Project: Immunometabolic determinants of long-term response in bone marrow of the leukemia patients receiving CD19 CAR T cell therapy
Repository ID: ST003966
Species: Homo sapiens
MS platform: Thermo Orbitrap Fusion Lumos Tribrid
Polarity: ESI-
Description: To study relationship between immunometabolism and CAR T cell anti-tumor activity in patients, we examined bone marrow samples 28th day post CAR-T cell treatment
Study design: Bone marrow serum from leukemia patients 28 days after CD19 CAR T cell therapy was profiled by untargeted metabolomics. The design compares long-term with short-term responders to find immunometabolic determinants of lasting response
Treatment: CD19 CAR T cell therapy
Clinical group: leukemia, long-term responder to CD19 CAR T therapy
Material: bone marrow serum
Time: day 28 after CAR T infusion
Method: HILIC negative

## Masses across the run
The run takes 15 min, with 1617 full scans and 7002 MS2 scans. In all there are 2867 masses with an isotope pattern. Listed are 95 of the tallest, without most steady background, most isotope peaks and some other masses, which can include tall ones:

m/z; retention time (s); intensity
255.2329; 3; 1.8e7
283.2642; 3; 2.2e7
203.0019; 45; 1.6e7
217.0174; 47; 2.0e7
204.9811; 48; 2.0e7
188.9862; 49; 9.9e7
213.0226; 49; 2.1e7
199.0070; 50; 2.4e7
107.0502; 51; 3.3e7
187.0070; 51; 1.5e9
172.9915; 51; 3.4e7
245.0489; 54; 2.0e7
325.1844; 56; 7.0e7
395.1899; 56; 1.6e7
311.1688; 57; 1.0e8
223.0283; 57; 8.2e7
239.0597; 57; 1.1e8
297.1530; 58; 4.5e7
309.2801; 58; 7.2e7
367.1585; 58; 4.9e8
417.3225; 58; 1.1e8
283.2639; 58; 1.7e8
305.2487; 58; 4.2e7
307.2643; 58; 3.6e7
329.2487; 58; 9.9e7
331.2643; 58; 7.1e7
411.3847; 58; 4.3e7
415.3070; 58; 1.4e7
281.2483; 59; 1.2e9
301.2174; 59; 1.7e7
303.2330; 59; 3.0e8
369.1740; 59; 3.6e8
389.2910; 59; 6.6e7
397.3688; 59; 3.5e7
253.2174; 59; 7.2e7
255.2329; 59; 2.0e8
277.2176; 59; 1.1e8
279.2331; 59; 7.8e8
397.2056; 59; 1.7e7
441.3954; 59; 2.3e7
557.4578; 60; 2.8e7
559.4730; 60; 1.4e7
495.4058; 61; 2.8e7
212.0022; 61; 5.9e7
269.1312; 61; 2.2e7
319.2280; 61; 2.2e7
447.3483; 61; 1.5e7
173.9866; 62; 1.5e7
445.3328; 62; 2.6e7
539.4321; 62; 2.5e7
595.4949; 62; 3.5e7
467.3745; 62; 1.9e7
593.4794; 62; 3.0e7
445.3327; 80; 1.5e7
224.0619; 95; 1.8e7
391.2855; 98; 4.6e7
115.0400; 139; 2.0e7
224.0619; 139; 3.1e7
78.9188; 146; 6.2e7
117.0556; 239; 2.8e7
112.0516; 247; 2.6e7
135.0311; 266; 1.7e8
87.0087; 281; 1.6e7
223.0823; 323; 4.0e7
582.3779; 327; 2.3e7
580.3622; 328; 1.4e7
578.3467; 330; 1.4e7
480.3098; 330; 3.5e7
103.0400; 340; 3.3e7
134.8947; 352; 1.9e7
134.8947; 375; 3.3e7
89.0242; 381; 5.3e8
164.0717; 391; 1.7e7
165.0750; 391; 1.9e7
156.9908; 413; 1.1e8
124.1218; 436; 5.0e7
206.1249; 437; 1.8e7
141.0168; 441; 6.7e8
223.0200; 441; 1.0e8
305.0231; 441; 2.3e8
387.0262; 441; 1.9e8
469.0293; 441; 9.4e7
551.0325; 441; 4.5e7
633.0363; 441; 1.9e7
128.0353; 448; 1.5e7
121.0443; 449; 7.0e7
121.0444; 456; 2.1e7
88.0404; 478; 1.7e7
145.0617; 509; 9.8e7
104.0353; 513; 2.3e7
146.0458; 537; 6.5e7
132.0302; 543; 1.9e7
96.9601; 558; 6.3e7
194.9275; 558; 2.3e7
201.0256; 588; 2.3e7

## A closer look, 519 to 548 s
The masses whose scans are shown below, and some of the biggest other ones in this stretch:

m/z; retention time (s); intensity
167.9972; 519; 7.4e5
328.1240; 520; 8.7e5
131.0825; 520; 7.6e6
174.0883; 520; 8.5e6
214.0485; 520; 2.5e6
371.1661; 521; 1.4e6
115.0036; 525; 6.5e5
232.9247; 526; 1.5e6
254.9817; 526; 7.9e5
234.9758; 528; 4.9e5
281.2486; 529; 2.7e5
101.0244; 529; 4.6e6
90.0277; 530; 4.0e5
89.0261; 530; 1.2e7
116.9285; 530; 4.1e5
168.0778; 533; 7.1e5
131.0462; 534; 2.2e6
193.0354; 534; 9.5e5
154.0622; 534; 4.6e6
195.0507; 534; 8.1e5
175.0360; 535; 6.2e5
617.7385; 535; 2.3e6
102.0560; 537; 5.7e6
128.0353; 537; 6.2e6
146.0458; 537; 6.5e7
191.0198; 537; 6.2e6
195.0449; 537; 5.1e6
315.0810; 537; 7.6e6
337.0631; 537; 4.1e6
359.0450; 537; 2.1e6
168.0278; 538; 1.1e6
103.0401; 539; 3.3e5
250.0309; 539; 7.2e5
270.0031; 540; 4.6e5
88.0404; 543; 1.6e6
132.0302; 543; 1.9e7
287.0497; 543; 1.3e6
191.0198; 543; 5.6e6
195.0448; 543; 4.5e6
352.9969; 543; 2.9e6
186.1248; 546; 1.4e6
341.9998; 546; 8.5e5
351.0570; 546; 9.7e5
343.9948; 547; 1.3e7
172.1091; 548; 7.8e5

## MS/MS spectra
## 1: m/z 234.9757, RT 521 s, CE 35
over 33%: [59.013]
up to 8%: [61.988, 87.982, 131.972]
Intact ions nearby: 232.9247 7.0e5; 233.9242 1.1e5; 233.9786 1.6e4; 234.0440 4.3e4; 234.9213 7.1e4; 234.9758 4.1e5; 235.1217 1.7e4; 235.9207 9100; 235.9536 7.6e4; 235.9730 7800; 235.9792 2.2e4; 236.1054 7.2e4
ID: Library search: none. Formula candidates: C6H4ClN2O6-, score 0.24. Fragments with one fitting formula: 59.013 C2H3O2-.

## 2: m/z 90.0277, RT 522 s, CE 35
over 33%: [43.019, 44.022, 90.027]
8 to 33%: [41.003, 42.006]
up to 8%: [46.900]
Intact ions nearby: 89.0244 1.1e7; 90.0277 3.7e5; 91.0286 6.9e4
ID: The ion is C3H5O3-. The selected precursor is its M+1 isotope peak.

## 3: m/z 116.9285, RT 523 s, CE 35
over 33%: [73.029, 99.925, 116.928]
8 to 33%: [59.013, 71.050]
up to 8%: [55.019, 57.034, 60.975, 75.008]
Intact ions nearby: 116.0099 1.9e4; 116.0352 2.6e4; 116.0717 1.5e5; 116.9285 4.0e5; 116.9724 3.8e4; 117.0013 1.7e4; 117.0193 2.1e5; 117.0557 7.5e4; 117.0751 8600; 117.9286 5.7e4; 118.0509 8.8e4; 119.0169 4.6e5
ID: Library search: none. Formula: undetermined.

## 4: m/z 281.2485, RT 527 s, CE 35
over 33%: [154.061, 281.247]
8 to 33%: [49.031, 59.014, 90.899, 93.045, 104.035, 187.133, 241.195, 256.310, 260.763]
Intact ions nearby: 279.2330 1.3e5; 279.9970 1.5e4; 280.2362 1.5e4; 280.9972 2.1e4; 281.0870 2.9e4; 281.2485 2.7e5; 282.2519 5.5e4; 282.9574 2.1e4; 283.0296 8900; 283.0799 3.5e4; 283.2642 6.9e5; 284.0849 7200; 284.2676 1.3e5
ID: Best ion formula, uncertain: C18H33O2-. A better scan would help confirm this. Some main peaks are unassigned, so the spectrum may be mixed.

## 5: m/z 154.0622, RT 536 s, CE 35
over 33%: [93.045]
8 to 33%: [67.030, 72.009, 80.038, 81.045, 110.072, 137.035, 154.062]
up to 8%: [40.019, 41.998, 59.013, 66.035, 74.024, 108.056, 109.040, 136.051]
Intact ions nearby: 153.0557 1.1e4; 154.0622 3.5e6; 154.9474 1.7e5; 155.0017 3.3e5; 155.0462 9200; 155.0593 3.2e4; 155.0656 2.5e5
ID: [M-H]-, C6H9N3O2, NC(Cc1cnc[nH]1)C(=O)O, histidine [level 2]. Compound class: Organic acids and derivatives / Carboxylic acids and derivatives.
Peak formulas, by exact mass:
  66.035 C4H4N- (loss of C2H4N2O2)
  67.030 C3H3N2- (loss of C3H5NO2)
  72.009 C2H2NO2- (loss of C4H6N2)
  74.024 C2H4NO2- glycinate
  80.038 C4H4N2-•
  81.045 C4H5N2- (loss of C2H3NO2)
  93.045 C5H5N2- (loss of CH3NO2)
  108.056 C5H6N3- (loss of CH2O2)
  109.040 C5H5N2O- (loss of CH3NO)
  110.072 C5H8N3- (loss of CO2)
  136.051 C6H6N3O- (loss of H2O)
  137.035 C6H5N2O2- (loss of NH3)
  154.062 C6H8N3O2- (precursor)

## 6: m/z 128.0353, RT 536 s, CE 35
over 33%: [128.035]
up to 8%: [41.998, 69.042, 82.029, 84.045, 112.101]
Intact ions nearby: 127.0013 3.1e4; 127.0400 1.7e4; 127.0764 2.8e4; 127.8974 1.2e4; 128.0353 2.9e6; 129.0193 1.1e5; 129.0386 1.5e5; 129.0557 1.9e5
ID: The ion is C5H6NO3-.
Peak formulas, by exact mass:
  41.998 CNO- (loss of C4H6O2)
  82.029 C4H4NO- (loss of CH2O2)
  84.045 C4H6NO- (loss of CO2)
  128.035 C5H6NO3- (precursor)

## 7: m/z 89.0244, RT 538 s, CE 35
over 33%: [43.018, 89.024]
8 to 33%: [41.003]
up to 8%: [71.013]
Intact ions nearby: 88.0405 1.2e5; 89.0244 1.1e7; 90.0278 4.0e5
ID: The ion is C3H5O3-.
Peak formulas, by exact mass:
  41.003 C2HO- (loss of CH4O2)
  43.018 C2H3O- (loss of CH2O2)
  89.024 C3H5O3- (precursor)

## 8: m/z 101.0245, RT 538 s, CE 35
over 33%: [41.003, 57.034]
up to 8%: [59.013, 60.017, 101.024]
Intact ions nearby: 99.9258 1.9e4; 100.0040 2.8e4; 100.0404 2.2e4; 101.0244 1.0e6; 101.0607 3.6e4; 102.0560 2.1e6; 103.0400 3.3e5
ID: The ion is C4H5O3-.
Peak formulas, by exact mass:
  41.003 C2HO- (loss of C2H4O2)
  57.034 C3H5O- (loss of CO2)
  101.024 C4H5O3- (precursor)

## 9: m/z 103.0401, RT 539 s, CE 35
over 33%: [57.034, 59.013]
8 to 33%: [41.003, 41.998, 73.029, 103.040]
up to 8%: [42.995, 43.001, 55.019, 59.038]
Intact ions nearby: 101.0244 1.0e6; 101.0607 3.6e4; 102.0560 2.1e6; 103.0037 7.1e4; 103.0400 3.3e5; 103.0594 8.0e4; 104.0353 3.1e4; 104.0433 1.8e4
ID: The ion is C4H7O3-.
Peak formulas, by exact mass:
  41.003 C2HO- (loss of C2H6O2)
  57.034 C3H5O- (loss of CH2O2)
  59.013 C2H3O2- (loss of C2H4O)
  73.029 C3H5O2- (loss of CH2O)
  103.040 C4H7O3- (precursor)

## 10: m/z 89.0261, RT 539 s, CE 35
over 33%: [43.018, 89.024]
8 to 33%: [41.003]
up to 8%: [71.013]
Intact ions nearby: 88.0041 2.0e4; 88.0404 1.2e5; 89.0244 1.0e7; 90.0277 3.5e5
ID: The ion is C3H5O3-.
Peak formulas, by exact mass:
  41.003 C2HO- (loss of CH4O2)
  43.018 C2H3O- (loss of CH2O2)
  89.024 C3H5O3- (precursor)

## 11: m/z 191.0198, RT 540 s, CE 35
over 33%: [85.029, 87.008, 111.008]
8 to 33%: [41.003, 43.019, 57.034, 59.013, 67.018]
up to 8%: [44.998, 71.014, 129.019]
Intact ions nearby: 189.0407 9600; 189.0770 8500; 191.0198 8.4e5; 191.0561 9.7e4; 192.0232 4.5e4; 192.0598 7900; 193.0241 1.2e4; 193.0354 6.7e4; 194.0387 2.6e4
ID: Level 2: Citric acid | C6H8O7 | [M-H]- | O=C(O)CC(O)(CC(=O)O)C(=O)O. (Carboxylic acids and derivatives).
Peak formulas, by exact mass:
  41.003 C2HO-
  43.019 C2H3O-
  57.034 C3H5O-
  59.013 C2H3O2- acetate or sugar cross-ring ion
  67.018 C4H3O-
  85.029 C4H5O2-
  87.008 C3H3O3-
  111.008 C5H3O3- (loss of CH4O4)
  129.019 C5H5O4- (loss of CH2O3)

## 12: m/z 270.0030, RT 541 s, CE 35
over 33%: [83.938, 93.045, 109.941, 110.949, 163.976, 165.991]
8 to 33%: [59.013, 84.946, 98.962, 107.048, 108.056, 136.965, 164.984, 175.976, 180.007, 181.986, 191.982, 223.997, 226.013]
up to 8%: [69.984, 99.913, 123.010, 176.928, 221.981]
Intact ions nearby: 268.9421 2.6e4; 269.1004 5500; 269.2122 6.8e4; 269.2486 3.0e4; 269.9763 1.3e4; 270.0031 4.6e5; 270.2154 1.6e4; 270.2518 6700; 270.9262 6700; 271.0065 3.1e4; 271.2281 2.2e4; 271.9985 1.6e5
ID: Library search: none. Formula candidates: C7H13NO4PS2-, score 0.08. Precursor loses CH2O2 to 223.997. Fragments with one fitting formula: 93.045 C5H5N2-, 59.013 C2H3O2-.

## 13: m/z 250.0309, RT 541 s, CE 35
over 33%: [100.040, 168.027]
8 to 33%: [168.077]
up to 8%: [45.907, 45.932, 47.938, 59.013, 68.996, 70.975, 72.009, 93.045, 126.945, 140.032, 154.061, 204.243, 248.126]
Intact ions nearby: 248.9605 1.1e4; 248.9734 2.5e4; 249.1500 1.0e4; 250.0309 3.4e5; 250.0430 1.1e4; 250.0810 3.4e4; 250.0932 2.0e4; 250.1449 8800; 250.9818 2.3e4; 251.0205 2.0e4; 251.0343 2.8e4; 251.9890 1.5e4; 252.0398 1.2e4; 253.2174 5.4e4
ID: Reads as salt cluster ion (C7H10NO6Na2-).

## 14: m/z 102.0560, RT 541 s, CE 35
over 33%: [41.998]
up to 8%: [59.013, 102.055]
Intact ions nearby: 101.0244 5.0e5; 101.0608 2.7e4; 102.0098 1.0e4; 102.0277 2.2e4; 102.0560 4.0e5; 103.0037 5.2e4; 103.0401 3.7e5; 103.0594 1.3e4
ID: The ion is C4H8NO2-. May be an in-source fragment.
Peak formulas, by exact mass:
  41.998 CNO- (loss of C3H8O)
  59.013 C2H3O2- (loss of C2H5N)
  102.055 C4H8NO2- (precursor)

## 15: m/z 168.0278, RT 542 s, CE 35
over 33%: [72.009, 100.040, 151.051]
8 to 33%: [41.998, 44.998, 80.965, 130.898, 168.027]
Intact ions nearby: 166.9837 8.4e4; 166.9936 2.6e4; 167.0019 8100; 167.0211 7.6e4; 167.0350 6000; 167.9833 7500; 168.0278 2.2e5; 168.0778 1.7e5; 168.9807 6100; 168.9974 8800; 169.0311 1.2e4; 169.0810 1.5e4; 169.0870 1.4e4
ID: The ion is C5H7NNaO4-. Class: Carboxylic acids and derivatives. Another ion of the same compound would help confirm this.
Peak formulas, by exact mass:
  41.998 CNO-
  44.998 CHO2-
  72.009 C2H2NO2- (loss of C3H5NaO2)
  100.040 C4H6NO2- (loss of CHNaO2)
  168.027 C5H7NNaO4- (precursor)

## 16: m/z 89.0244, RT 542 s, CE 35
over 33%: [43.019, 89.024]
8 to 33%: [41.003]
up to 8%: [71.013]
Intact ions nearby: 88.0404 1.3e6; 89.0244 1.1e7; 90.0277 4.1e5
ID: The ion is C3H5O3-.
Peak formulas, by exact mass:
  41.003 C2HO- (loss of CH4O2)
  43.019 C2H3O- (loss of CH2O2)
  89.024 C3H5O3- (precursor)

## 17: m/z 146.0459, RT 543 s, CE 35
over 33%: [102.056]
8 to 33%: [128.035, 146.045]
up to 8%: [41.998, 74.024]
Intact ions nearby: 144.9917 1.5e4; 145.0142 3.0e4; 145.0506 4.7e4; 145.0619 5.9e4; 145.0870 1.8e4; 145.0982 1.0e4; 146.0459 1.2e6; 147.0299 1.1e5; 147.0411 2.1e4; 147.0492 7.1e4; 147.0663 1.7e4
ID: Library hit: glutamic acid; C5H9NO4; [M-H]-; NC(CCC(=O)O)C(=O)O. (Organic acids and derivatives / Carboxylic acids and derivatives).
Peak formulas, by exact mass:
  41.998 CNO-
  74.024 C2H4NO2- glycinate
  102.056 C4H8NO2- (loss of CO2)
  128.035 C5H6NO3- (loss of H2O)
  146.045 C5H8NO4- (precursor)

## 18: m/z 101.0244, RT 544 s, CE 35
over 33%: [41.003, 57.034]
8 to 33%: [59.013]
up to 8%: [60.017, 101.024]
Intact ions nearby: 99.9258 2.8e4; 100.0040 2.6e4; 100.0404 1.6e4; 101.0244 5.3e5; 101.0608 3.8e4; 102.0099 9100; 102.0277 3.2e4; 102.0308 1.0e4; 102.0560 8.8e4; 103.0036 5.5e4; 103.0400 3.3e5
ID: The ion is C4H5O3-.
Peak formulas, by exact mass:
  41.003 C2HO- (loss of C2H4O2)
  57.034 C3H5O- (loss of CO2)
  59.013 C2H3O2- (loss of C2H2O)
  101.024 C4H5O3- (precursor)

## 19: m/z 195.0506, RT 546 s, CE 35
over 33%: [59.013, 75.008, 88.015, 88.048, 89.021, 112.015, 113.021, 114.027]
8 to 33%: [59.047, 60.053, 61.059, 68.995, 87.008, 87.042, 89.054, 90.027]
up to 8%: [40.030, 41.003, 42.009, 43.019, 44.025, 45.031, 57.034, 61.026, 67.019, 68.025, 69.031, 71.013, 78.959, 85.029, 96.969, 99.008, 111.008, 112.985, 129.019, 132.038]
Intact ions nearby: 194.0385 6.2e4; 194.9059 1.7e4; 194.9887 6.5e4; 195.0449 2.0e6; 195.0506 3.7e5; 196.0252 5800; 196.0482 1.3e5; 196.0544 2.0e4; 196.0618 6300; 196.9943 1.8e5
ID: The ion is C6H11O7-. Some main peaks are unassigned, so the spectrum may be mixed. The spectrum may be mixed.

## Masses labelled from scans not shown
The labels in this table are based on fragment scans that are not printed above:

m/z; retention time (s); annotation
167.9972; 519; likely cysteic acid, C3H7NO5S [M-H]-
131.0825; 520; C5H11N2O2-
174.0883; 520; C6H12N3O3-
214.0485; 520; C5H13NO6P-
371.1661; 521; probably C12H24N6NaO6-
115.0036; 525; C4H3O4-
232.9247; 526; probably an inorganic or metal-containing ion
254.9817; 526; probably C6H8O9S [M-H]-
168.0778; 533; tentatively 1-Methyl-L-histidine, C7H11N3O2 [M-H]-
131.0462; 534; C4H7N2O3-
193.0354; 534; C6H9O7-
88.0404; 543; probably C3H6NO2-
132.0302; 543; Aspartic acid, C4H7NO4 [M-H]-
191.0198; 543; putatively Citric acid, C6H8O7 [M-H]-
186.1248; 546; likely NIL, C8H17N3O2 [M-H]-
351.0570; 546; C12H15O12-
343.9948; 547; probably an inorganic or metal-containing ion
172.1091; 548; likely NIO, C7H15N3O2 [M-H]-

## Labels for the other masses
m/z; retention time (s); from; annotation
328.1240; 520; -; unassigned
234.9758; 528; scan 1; unassigned
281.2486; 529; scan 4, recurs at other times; tentatively C18H33O2- (the spectrum may be mixed) (perhaps background, or a peak's tail)
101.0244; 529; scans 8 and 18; C4H5O3-
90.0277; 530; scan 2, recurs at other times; perhaps an isotope peak of C3H5O3- (perhaps background, or a peak's tail)
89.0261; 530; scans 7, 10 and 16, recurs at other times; C3H5O3- (perhaps background, or a peak's tail)
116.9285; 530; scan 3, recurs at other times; unassigned (perhaps background, or a peak's tail)
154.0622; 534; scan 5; putatively histidine, C6H9N3O2 [M-H]-
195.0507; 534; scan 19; probably C6H11O7- (the spectrum may be mixed)
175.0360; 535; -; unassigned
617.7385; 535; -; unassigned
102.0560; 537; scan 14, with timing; C4H8NO2-, probably an in-source fragment of the molecule that gives 146.0458 (putatively glutamic acid)
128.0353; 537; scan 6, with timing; C5H6NO3-, probably an in-source fragment of the molecule that gives 146.0458 (putatively glutamic acid)
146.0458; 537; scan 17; putatively glutamic acid, C5H9NO4 [M-H]-
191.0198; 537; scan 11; putatively Citric acid, C6H8O7 [M-H]-
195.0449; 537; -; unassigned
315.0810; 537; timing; probably [2M+Na-2H]- of the molecule that gives 146.0458 (putatively glutamic acid)
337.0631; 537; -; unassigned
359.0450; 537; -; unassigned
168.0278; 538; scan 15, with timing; probably [M+Na-2H]- of the molecule that gives 146.0458 (putatively glutamic acid)
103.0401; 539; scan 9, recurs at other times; C4H7O3- (perhaps background, or a peak's tail)
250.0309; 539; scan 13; probably a salt cluster ion
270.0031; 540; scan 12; unassigned
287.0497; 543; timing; probably [2M+Na-2H]- of the molecule that gives 132.0302 (Aspartic acid)
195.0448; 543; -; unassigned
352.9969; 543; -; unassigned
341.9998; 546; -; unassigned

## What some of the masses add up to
- At 537 s, 5 masses probably come from one molecule, putatively glutamic acid (C5H9NO4): 146.0458 [M-H]-, 168.0278 [M+Na-2H]-, 315.0810 [2M+Na-2H]-, 102.0560 fragment and 128.0353 fragment.
- At 543 s, 2 masses probably come from one molecule, Aspartic acid (C4H7NO4): 132.0302 [M-H]- and 287.0497 [2M+Na-2H]-.